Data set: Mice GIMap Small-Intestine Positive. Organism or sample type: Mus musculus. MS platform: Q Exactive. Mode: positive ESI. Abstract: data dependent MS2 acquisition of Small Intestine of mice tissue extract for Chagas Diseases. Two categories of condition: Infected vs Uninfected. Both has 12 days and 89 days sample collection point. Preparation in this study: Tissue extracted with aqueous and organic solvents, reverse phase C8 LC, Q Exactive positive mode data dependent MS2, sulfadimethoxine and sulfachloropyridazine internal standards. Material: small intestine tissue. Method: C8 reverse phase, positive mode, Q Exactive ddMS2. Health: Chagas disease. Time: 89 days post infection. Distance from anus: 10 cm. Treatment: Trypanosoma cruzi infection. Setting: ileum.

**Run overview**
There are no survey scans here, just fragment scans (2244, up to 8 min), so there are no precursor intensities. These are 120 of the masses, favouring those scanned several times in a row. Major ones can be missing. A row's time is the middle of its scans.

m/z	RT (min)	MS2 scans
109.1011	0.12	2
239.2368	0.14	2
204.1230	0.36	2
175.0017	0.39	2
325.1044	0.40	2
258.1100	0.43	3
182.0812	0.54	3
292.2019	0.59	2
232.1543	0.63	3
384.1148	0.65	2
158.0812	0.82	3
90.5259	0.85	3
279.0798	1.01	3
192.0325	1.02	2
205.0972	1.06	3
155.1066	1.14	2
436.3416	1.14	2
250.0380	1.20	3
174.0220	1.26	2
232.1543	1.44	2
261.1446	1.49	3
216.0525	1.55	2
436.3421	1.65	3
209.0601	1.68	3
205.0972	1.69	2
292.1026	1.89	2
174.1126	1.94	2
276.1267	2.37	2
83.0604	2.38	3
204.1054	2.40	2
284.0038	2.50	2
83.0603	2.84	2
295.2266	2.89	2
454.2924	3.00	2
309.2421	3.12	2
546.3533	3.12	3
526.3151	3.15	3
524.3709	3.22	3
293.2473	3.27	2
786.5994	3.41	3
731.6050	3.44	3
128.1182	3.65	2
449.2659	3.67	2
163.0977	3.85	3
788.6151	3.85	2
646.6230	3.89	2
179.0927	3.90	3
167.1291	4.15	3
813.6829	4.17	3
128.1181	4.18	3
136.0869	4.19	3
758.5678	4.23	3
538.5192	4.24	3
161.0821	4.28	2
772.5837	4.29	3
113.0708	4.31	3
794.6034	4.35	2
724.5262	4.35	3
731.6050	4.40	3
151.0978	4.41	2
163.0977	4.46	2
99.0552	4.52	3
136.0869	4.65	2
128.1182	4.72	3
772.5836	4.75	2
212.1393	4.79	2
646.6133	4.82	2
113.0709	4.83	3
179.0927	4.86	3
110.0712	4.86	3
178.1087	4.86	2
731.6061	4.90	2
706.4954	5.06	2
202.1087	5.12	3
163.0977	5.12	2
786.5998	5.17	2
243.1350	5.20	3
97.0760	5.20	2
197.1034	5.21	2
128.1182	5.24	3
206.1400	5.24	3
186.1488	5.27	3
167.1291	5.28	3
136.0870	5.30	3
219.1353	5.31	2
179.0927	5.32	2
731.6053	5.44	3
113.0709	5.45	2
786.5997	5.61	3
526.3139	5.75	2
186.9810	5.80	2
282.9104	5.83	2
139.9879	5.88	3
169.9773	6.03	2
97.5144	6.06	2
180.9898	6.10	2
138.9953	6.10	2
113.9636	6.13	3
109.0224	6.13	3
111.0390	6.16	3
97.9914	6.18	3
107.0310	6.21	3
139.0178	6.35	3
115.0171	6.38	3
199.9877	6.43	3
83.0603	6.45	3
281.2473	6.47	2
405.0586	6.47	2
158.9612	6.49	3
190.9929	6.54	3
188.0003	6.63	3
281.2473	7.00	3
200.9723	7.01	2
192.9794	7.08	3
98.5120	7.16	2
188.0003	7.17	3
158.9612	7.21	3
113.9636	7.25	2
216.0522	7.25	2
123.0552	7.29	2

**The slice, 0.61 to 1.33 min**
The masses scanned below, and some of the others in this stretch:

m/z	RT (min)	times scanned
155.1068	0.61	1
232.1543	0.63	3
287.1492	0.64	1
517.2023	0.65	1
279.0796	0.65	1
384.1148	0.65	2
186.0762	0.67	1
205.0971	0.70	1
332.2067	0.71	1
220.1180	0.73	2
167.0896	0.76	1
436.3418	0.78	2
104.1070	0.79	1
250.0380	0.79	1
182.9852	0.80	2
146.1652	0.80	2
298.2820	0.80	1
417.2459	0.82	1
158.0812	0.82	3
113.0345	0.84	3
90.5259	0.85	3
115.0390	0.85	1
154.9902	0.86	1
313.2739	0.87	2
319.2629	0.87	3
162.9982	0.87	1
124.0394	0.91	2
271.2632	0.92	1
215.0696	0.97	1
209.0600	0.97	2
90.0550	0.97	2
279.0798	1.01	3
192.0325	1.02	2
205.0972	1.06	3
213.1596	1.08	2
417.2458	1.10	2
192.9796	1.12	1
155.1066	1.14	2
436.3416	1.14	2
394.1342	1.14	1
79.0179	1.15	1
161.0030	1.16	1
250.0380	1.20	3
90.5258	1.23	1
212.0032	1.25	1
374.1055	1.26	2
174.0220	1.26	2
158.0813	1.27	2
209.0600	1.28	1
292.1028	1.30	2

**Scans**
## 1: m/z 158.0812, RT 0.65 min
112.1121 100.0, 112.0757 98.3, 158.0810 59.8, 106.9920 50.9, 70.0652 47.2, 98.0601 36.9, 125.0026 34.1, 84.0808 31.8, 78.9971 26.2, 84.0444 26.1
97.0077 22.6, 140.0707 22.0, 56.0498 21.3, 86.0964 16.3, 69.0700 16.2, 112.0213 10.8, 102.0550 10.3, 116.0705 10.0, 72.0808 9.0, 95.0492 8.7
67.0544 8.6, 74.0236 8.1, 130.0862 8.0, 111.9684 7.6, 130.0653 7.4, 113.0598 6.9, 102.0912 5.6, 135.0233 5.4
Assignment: Ion formula C7H12NO3+; adduct and structure open. Estimated probability 1.00.
Fragment ions:
  56.0498 = C3H6N+ loss of C4H6O3
  67.0544 = C5H7+ loss of C2H5NO3
  69.0700 = C5H9+ loss of C2H3NO3
  70.0652 = C4H8N+ loss of C3H4O3
  72.0808 = C4H10N+ loss of C3H2O3
  74.0236 = C2H4NO2+ loss of C5H8O
  84.0444 = C4H6NO+ loss of C3H6O2
  84.0808 = C5H10N+ loss of C2H2O3
  86.0964 = C5H12N+ loss of C2O3
  95.0492 = C6H7O+ loss of CH5NO2
  98.0601 = C5H8NO+ loss of C2H4O2
  102.0550 = C4H8NO2+ loss of C3H4O
  102.0912 = C5H12NO+ loss of C2O2
  112.0757 = C6H10NO+ loss of CH2O2
  113.0598 = C6H9O2+ loss of CH3NO
  116.0705 = C5H10NO2+ loss of C2H2O
  130.0862 = C6H12NO2+ loss of CO
  140.0707 = C7H10NO2+ loss of H2O
  158.0810 = C7H12NO3+ (precursor)

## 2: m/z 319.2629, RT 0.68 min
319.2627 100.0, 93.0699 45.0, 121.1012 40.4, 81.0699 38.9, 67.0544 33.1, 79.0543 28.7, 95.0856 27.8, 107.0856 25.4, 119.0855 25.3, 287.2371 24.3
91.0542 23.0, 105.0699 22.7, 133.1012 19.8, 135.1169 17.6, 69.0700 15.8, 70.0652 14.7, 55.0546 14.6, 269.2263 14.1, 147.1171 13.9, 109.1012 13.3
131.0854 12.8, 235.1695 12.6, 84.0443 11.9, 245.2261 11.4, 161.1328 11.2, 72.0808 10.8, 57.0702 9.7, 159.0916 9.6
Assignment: Mass differences fit CH4O to 287.2371. Fragments with one fitting formula: 161.1328 C12H17+, 147.1171 C11H15+, 135.1169 C10H15+, 133.1012 C10H13+, 131.0854 C10H11+, 121.1012 C9H13+, 119.0855 C9H11+, 109.1012 C8H13+, 107.0856 C8H11+, 105.0699 C8H9+, 95.0856 C7H11+, 93.0699 C7H9+, 91.0542 C7H7+, 84.0443 C4H6NO+, 81.0699 C6H9+, 79.0543 C6H7+, 72.0808 C4H10N+, 70.0652 C4H8N+, 69.0700 C5H9+, 67.0544 C5H7+, 57.0702 C4H9+, 55.0546 C4H7+.

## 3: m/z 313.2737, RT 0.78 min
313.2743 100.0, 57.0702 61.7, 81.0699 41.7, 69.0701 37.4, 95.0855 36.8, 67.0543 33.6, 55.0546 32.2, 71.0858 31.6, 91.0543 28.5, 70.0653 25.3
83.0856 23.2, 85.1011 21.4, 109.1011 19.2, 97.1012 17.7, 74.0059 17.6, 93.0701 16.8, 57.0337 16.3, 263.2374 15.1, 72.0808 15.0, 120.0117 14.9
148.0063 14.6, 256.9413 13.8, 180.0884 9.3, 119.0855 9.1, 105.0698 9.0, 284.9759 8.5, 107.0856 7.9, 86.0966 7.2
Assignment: Fragments with one fitting formula: 109.1011 C8H13+, 107.0856 C8H11+, 105.0698 C8H9+, 97.1012 C7H13+, 95.0855 C7H11+, 93.0701 C7H9+, 91.0543 C7H7+, 86.0966 C5H12N+, 85.1011 C6H13+, 83.0856 C6H11+, 81.0699 C6H9+, 72.0808 C4H10N+, 71.0858 C5H11+, 70.0653 C4H8N+, 69.0701 C5H9+, 67.0543 C5H7+, 57.0702 C4H9+, 57.0337 C3H5O+, 55.0546 C4H7+.

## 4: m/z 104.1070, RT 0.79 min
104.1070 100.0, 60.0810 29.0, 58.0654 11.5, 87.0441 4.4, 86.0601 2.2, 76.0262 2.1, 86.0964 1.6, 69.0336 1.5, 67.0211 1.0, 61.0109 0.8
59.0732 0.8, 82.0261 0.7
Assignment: [M]+ of C5H14NO; a weak lead is Choline, C[N+](C)(C)CCO or something close to it. Estimated probability 0.67. Likely class: Organonitrogen compounds.
Fragment ions:
  58.0654 = C3H8N+ loss of C2H6O
  60.0810 = C3H10N+ loss of C2H4O
  86.0964 = C5H12N+ loss of H2O
  104.1070 = C5H14NO+ (precursor)
Ranked candidates for C5H14NO [M]+:
  Choline, C[N+](C)(C)CCO (0.47)
  none of these (0.53)

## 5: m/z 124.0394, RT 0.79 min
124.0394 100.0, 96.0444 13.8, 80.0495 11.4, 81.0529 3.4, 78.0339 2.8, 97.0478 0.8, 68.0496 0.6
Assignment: [M+H]+ of C6H5NO2, probably nicotinic acid, O=C(O)c1cccnc1. Estimated probability 0.86. Likely class: Pyridines and derivatives.
Fragment ions:
  68.0496 = C4H6N+ loss of C2O2
  78.0339 = C5H4N+ loss of CH2O2
  80.0495 = C5H6N+ loss of CO2
  96.0444 = C5H6NO+ loss of CO
  124.0394 = C6H6NO2+ (precursor)
Ranked candidates for C6H5NO2 [M+H]+:
  nicotinic acid, O=C(O)c1cccnc1 (0.86)
  none of these (0.14)

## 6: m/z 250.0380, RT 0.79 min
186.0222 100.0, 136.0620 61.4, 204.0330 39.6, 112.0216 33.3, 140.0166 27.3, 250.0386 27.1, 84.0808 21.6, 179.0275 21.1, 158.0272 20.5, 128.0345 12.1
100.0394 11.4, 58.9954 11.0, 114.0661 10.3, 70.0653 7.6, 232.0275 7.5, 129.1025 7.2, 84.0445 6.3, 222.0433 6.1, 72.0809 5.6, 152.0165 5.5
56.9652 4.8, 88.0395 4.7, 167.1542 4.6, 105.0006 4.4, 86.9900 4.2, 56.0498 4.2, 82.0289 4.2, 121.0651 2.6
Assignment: Tentative composition C8H12NO6S+. Estimated probability 0.69. Likely class: Carboxylic acids and derivatives.
Fragment ions:
  56.0498 = C3H6N+ loss of C5H6O6S
  58.9954 = C2H3S+ loss of C6H9NO6
  70.0653 = C4H8N+ loss of C4H4O6S
  72.0809 = C4H10N+ loss of C4H2O6S
  82.0289 = C4H4NO+ loss of C4H8O5S
  84.0445 = C4H6NO+ loss of C4H6O5S
  84.0808 = C5H10N+ loss of C3H2O6S
  86.9900 = C3H3OS+ loss of C5H9NO5
  88.0395 = C3H6NO2+ loss of C5H6O4S
  100.0394 = C4H6NO2+ loss of C4H6O4S
  105.0006 = C3H5O2S+ loss of C5H7NO4
  112.0216 = C5H6NS+ loss of C3H6O6
  128.0345 = C5H6NO3+ loss of C3H6O3S
  140.0166 = C6H6NOS+ loss of C2H6O5
  152.0165 = C7H6NOS+
  158.0272 = C6H8NO2S+ loss of C2H4O4
  186.0222 = C7H8NO3S+ loss of CH2O2 + H2O
  204.0330 = C7H10NO4S+ loss of CH2O2
  222.0433 = C7H12NO5S+ loss of CO
  232.0275 = C8H10NO5S+ loss of H2O
  250.0386 = C8H12NO6S+ (precursor)
Ranked candidates for C8H11NO6S [M+H]+:
  2-(2-carboxyethyl)-1,3-thiazolidine-2,4-dicarboxylic acid, O=C(O)CCC1(C(=O)O)NC(C(=O)O)CS1 (0.39)
  O=C(O)CCC(=NC(CS)C(=O)O)C(=O)O (in silico) (0.04)
  none of these (0.57)

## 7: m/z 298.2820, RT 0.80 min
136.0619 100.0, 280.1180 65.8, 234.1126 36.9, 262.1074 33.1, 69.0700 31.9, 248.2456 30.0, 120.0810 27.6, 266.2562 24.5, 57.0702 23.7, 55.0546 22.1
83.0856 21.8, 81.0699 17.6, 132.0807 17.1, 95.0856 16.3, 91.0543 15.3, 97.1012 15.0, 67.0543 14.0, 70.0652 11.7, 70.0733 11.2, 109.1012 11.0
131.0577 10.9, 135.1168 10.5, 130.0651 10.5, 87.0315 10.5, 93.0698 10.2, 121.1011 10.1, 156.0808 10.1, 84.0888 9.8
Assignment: Mass differences fit CH4O to 266.2562. Fragments with one fitting formula: 97.1012 C7H13+, 95.0856 C7H11+, 93.0698 C7H9+, 91.0543 C7H7+, 83.0856 C6H11+, 81.0699 C6H9+, 70.0652 C4H8N+, 69.0700 C5H9+, 67.0543 C5H7+, 57.0702 C4H9+, 55.0546 C4H7+.

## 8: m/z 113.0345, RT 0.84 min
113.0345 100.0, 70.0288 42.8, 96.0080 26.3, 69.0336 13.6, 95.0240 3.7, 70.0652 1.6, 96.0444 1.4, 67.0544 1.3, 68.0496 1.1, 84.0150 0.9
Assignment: [M+H]+ of C4H4N2O2; a weak lead is Uracil, O=c1cc[nH]c(=O)[nH]1 or something close to it. Estimated probability 0.58. Likely class: Diazines.
Fragment ions:
  70.0288 = C3H4NO+ loss of HNCO
  95.0240 = C4H3N2O+ loss of H2O
  96.0080 = C4H2NO2+ loss of NH3
  113.0345 = C4H5N2O2+ (precursor)
Ranked candidates for C4H4N2O2 [M+H]+:
  Uracil, O=c1cc[nH]c(=O)[nH]1 (0.40)
  none of these (0.60)

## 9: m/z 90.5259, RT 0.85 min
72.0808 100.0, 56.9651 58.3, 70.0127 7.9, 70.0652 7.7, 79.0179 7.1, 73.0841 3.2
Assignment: No annotation.

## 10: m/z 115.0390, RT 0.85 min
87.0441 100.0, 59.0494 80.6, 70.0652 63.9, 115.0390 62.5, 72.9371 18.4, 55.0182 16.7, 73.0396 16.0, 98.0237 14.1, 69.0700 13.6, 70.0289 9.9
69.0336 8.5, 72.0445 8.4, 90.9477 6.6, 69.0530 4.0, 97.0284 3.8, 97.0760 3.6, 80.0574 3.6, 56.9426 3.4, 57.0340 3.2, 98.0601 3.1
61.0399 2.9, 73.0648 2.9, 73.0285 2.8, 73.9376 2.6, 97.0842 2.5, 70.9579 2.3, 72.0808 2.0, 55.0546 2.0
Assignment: Mass differences fit CO to 87.0441, C2H4O2 to 55.0182. Fragments with one fitting formula: 87.0441 C4H7O2+, 73.0396 C2H5N2O+, 70.0289 C3H4NO+, 69.0336 C4H5O+, 59.0494 C3H7O+, 55.0182 C3H3O+.

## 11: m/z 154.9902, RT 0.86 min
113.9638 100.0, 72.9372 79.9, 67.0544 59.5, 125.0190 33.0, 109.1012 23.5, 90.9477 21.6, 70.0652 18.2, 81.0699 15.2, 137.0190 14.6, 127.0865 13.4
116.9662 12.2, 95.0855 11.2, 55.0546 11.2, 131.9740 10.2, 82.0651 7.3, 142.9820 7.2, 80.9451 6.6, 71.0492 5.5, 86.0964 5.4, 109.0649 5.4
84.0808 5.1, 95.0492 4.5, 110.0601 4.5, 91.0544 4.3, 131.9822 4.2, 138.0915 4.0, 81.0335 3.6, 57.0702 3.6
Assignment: Reads as iron adduct ion (FeC4H7N2O+). Estimated probability 0.91.

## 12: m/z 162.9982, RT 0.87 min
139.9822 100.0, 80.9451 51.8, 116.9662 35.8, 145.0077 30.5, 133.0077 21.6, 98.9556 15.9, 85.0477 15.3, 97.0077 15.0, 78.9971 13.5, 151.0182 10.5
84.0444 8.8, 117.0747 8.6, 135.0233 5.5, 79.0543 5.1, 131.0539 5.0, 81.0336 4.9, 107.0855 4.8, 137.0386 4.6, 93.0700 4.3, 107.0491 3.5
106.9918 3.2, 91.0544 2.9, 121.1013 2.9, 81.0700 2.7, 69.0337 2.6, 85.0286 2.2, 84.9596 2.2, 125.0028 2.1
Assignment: Likely inorganic or metal-containing ion. This scan alone may not settle the call. Estimated probability 0.78.

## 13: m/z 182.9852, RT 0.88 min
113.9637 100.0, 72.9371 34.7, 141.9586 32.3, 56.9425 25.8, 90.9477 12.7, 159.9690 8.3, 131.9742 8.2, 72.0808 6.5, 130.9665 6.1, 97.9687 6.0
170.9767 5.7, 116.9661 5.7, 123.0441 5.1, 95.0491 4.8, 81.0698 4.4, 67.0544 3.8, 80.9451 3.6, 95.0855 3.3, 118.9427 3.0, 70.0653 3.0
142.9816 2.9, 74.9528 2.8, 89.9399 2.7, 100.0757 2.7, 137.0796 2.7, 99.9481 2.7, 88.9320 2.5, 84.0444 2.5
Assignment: Likely inorganic or metal-containing ion. Estimated probability 0.80.

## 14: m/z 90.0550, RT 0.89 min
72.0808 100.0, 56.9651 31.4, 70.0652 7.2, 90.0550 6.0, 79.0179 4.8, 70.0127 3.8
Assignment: Ion formula C3H8NO2+; adduct and structure open. Much of the strong signal is not assigned to this ion.

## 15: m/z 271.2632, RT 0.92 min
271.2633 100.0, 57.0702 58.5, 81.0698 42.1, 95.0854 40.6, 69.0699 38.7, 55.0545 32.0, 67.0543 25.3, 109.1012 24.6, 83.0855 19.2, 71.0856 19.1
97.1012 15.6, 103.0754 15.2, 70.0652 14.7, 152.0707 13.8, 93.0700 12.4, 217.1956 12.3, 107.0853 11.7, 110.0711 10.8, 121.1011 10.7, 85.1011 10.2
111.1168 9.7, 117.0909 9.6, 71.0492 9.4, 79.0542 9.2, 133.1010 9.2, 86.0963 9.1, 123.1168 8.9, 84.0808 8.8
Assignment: Fragments with one fitting formula: 117.0909 C6H13O2+, 111.1168 C8H15+, 103.0754 C5H11O2+, 97.1012 C7H13+, 85.1011 C6H13+, 83.0855 C6H11+, 71.0856 C5H11+, 71.0492 C4H7O+, 70.0652 C4H8N+, 69.0699 C5H9+, 67.0543 C5H7+, 57.0702 C4H9+, 55.0545 C4H7+.

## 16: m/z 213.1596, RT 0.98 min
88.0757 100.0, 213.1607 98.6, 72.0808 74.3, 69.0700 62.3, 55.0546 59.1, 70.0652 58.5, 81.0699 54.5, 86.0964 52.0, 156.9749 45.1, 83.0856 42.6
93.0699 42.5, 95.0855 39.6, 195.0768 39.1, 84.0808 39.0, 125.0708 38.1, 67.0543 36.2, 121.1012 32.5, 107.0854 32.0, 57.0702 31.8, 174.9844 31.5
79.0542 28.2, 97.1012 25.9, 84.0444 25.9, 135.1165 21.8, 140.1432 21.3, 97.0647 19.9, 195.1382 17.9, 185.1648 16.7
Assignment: Ion formula C11H21N2O2+; adduct and structure open. Estimated probability 0.92.
Fragment ions:
  55.0546 = C4H7+ loss of C7H14N2O2
  57.0702 = C4H9+ loss of C7H12N2O2
  67.0543 = C5H7+ loss of C6H14N2O2
  69.0700 = C5H9+ loss of C6H12N2O2
  70.0652 = C4H8N+ loss of C7H13NO2
  72.0808 = C4H10N+ loss of C7H11NO2
  79.0542 = C6H7+ loss of C5H14N2O2
  81.0699 = C6H9+ loss of C5H12N2O2
  83.0856 = C6H11+ loss of C5H10N2O2
  84.0444 = C4H6NO+ loss of C7H15NO
  84.0808 = C5H10N+ loss of C6H11NO2
  86.0964 = C5H12N+ loss of C6H9NO2
  88.0757 = C4H10NO+ loss of C7H11NO
  93.0699 = C7H9+ loss of C4H12N2O2
  95.0855 = C7H11+ loss of C4H10N2O2
  97.0647 = C6H9O+ loss of C5H12N2O
  97.1012 = C7H13+ loss of C4H8N2O2
  107.0854 = C8H11+ loss of C3H10N2O2
  121.1012 = C9H13+ loss of C2H8N2O2
  125.0708 = C6H9N2O+ loss of C5H12O
  135.1165 = C10H15+ loss of CH6N2O2
  140.1432 = C9H18N+ loss of C2H3NO2
  185.1648 = C10H21N2O+ loss of CO
  213.1607 = C11H21N2O2+ (precursor)

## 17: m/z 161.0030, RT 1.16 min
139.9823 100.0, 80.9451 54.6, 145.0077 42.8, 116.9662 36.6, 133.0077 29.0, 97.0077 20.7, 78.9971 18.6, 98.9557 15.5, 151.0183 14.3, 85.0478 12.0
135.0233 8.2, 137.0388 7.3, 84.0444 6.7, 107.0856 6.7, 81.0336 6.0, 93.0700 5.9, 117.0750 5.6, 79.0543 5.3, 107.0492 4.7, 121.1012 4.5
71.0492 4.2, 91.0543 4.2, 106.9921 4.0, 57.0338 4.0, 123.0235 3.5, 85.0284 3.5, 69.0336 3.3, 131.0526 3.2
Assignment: Mass differences fit CO to 133.0077.

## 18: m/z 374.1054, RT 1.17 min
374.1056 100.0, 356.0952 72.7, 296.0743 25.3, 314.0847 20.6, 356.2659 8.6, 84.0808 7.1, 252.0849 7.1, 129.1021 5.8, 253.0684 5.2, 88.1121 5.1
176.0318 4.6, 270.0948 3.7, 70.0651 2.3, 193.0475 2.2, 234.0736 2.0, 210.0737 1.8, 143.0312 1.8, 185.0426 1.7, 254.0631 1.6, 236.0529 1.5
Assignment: Level 3: related to the [M+Na]+ ion of N-acetylneuraminate, CC(=O)NC1C(O)CC(O)(C(=O)O)OC1C(O)C(O)CO, with +C2H2O (+42.0106 Da). That gives C13H21NO10 ([M+Na]+). The link is tentative.
Fragment ions:
  143.0312 = C4H8NaO4+
  176.0318 = C7H7NNaO3+ loss of C6H14O7
  185.0426 = C6H10NaO5+ loss of C7H11NO5
  210.0737 = C8H13NNaO4+ loss of C5H8O6
  234.0736 = C10H13NNaO4+ loss of C3H8O6
  236.0529 = C9H11NNaO5+ loss of C4H10O5
  252.0849 = C10H15NNaO5+ loss of C3H6O5
  253.0684 = C10H14NaO6+ loss of C3H7NO4
  254.0631 = C9H13NNaO6+ loss of C4H8O4
  270.0948 = C10H17NNaO6+ loss of C3H4O4
  296.0743 = C11H15NNaO7+ loss of C2H6O3
  314.0847 = C11H17NNaO8+ loss of C2H4O2
  356.0952 = C13H19NNaO9+ loss of H2O
  374.1056 = C13H21NNaO10+ (precursor)

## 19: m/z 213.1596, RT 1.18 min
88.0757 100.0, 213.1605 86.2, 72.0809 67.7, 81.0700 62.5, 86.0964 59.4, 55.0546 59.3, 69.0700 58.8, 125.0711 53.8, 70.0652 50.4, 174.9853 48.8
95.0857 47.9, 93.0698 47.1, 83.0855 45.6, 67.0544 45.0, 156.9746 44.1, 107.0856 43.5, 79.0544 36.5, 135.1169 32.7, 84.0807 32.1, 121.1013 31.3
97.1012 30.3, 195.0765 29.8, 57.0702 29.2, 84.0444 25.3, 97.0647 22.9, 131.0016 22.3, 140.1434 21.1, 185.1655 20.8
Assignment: Ion formula C11H21N2O2+; adduct and structure open. Estimated probability 0.92.
Fragment ions:
  55.0546 = C4H7+ loss of C7H14N2O2
  57.0702 = C4H9+ loss of C7H12N2O2
  67.0544 = C5H7+ loss of C6H14N2O2
  69.0700 = C5H9+ loss of C6H12N2O2
  70.0652 = C4H8N+ loss of C7H13NO2
  72.0809 = C4H10N+ loss of C7H11NO2
  79.0544 = C6H7+ loss of C5H14N2O2
  81.0700 = C6H9+ loss of C5H12N2O2
  83.0855 = C6H11+ loss of C5H10N2O2
  84.0444 = C4H6NO+ loss of C7H15NO
  84.0807 = C5H10N+ loss of C6H11NO2
  86.0964 = C5H12N+ loss of C6H9NO2
  88.0757 = C4H10NO+ loss of C7H11NO
  93.0698 = C7H9+ loss of C4H12N2O2
  95.0857 = C7H11+ loss of C4H10N2O2
  97.0647 = C6H9O+ loss of C5H12N2O
  97.1012 = C7H13+ loss of C4H8N2O2
  107.0856 = C8H11+ loss of C3H10N2O2
  121.1013 = C9H13+ loss of C2H8N2O2
  125.0711 = C6H9N2O+ loss of C5H12O
  135.1169 = C10H15+ loss of CH6N2O2
  140.1434 = C9H18N+ loss of C2H3NO2
  185.1655 = C10H21N2O+ loss of CO
  213.1605 = C11H21N2O2+ (precursor)

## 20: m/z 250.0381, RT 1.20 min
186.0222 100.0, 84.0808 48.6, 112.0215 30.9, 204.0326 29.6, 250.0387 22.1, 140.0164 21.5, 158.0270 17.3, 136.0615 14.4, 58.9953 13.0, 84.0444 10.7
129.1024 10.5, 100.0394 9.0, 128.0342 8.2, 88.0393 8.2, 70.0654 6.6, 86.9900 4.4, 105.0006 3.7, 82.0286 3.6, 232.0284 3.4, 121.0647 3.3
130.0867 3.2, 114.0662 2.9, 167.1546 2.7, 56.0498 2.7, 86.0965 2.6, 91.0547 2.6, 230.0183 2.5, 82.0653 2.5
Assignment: Tentative composition C8H12NO6S+. Estimated probability 0.69. Likely class: Carboxylic acids and derivatives.
Fragment ions:
  58.9953 = C2H3S+ loss of C6H9NO6
  70.0654 = C4H8N+ loss of C4H4O6S
  84.0444 = C4H6NO+ loss of C4H6O5S
  84.0808 = C5H10N+ loss of C3H2O6S
  86.9900 = C3H3OS+ loss of C5H9NO5
  88.0393 = C3H6NO2+ loss of C5H6O4S
  100.0394 = C4H6NO2+ loss of C4H6O4S
  112.0215 = C5H6NS+ loss of C3H6O6
  128.0342 = C5H6NO3+ loss of C3H6O3S
  140.0164 = C6H6NOS+ loss of C2H6O5
  158.0270 = C6H8NO2S+ loss of C2H4O4
  186.0222 = C7H8NO3S+ loss of CH2O2 + H2O
  204.0326 = C7H10NO4S+ loss of CH2O2
  250.0387 = C8H12NO6S+ (precursor)
Ranked candidates for C8H11NO6S [M+H]+:
  2-(2-carboxyethyl)-1,3-thiazolidine-2,4-dicarboxylic acid, O=C(O)CCC1(C(=O)O)NC(C(=O)O)CS1 (0.39)
  O=C(O)CCC(=NC(CS)C(=O)O)C(=O)O (in silico) (0.04)
  none of these (0.57)

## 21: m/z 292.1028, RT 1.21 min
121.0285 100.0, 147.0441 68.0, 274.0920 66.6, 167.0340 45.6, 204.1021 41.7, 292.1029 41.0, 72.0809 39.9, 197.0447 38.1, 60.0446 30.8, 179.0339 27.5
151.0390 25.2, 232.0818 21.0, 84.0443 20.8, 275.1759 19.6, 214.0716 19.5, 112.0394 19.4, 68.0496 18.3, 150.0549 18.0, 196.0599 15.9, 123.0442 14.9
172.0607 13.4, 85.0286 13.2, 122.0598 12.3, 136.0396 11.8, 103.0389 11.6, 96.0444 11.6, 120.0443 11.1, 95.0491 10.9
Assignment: Ion formula C11H18NO8+; adduct and structure open. Estimated probability 1.00.
Fragment ions:
  60.0446 = C2H6NO+
  68.0496 = C4H6N+
  72.0809 = C4H10N+
  84.0443 = C4H6NO+
  85.0286 = C4H5O2+
  95.0491 = C6H7O+ loss of C5H11NO7
  96.0444 = C5H6NO+ loss of C6H12O7
  103.0389 = C4H7O3+ loss of C7H11NO5
  112.0394 = C5H6NO2+ loss of C6H12O6
  120.0443 = C7H6NO+
  121.0285 = C7H5O2+
  122.0598 = C7H8NO+ loss of C4H10O7
  123.0442 = C7H7O2+ loss of C4H11NO6
  136.0396 = C7H6NO2+
  147.0441 = C9H7O2+
  150.0549 = C8H8NO2+
  151.0390 = C8H7O3+
  167.0340 = C8H7O4+
  172.0607 = C7H10NO4+ loss of C4H8O4
  179.0339 = C9H7O4+
  196.0599 = C9H10NO4+
  197.0447 = C9H9O5+
  214.0716 = C9H12NO5+ loss of C2H6O3
  232.0818 = C9H14NO6+ loss of C2H4O2
  274.0920 = C11H16NO7+ loss of H2O
  292.1029 = C11H18NO8+ (precursor)

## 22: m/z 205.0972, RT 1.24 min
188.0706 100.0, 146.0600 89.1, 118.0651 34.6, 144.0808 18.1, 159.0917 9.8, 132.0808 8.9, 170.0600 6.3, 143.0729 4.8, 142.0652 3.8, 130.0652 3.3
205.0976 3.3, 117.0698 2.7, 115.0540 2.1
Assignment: C11H12N2O2, seen as [M+H]+. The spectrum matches Tryptophan, O=C(O)C(N)Cc1c[nH]c2ccccc12 (MSI level 2). Class: Organoheterocyclic compounds / Indoles and derivatives.
Fragment ions:
  115.0540 = C9H7+ loss of C2H6N2O2
  117.0698 = C9H9+ loss of C2H4N2O2
  118.0651 = C8H8N+ loss of C3H5NO2
  130.0652 = C9H8N+ indolylmethyl (quinolinium)
  132.0808 = C9H10N+ loss of C2H3NO2
  142.0652 = C10H8N+ loss of CH5NO2
  144.0808 = C10H10N+ loss of CH3NO2
  146.0600 = C9H8NO+ loss of C2H5NO
  159.0917 = C10H11N2+ tryptophan immonium
  170.0600 = C11H8NO+ loss of H2O + NH3
  188.0706 = C11H10NO2+ loss of NH3
  205.0976 = C11H13N2O2+ (precursor)

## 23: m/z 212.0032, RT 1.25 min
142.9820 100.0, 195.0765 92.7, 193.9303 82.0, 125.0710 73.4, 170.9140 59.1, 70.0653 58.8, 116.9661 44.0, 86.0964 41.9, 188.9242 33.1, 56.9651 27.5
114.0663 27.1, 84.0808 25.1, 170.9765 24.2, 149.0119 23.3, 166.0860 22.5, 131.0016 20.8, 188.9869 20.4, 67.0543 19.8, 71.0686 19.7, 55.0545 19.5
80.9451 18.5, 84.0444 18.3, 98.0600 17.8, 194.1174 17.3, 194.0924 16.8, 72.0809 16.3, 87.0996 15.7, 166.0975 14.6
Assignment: Unknown.

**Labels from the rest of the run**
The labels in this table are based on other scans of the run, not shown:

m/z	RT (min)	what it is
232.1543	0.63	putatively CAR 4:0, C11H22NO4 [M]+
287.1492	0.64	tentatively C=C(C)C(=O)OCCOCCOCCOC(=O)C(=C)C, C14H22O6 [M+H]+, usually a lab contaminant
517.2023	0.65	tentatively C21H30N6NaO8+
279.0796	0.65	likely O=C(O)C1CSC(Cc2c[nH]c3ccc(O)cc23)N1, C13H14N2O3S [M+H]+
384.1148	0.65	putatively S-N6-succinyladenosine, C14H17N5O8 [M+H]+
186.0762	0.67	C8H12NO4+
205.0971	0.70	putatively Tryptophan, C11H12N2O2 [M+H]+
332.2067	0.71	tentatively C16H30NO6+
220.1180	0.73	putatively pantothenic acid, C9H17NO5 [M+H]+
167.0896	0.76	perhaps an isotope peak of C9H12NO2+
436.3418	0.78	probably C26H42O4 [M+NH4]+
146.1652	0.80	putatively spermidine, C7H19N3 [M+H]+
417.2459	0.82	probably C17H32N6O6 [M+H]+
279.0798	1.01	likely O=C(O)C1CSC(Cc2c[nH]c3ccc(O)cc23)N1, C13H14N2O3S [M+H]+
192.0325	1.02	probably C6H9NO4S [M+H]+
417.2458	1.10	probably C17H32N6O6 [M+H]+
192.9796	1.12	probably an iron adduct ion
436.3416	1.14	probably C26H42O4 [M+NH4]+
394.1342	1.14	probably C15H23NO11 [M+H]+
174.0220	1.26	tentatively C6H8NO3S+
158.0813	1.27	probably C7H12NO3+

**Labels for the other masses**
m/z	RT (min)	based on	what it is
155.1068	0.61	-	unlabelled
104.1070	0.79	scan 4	tentatively Choline or an isomer, C5H14NO [M]+
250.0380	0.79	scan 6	tentatively C8H12NO6S+
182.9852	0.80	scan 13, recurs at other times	probably an inorganic or metal-containing ion (perhaps background, or a peak's tail)
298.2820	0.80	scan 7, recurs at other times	unlabelled (perhaps background, or a peak's tail)
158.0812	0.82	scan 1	C7H12NO3+
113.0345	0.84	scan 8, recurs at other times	tentatively Uracil or an isomer, C4H4N2O2 [M+H]+ (perhaps background, or a peak's tail)
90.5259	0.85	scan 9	unlabelled
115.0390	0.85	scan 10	unlabelled
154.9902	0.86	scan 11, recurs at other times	probably an iron adduct ion (perhaps background, or a peak's tail)
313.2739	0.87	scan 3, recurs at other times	unlabelled (perhaps background, or a peak's tail)
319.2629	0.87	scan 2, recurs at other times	unlabelled (perhaps background, or a peak's tail)
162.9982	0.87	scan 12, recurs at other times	probably an inorganic or metal-containing ion (perhaps background, or a peak's tail)
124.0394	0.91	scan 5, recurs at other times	likely nicotinic acid, C6H5NO2 [M+H]+ (perhaps background, or a peak's tail)
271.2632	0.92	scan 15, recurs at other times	unlabelled (perhaps background, or a peak's tail)
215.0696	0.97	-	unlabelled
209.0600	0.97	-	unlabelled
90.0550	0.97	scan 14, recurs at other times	probably C3H8NO2+ (the spectrum may be mixed) (perhaps background, or a peak's tail)
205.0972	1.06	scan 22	putatively Tryptophan, C11H12N2O2 [M+H]+
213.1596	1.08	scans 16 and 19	C11H21N2O2+
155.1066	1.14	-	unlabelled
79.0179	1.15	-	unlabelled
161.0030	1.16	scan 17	unlabelled
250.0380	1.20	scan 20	tentatively C8H12NO6S+
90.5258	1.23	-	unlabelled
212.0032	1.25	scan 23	unlabelled
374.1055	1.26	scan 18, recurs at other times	probably C13H21NO10 [M+Na]+ (perhaps background, or a peak's tail)
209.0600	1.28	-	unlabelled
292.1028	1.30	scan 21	C11H18NO8+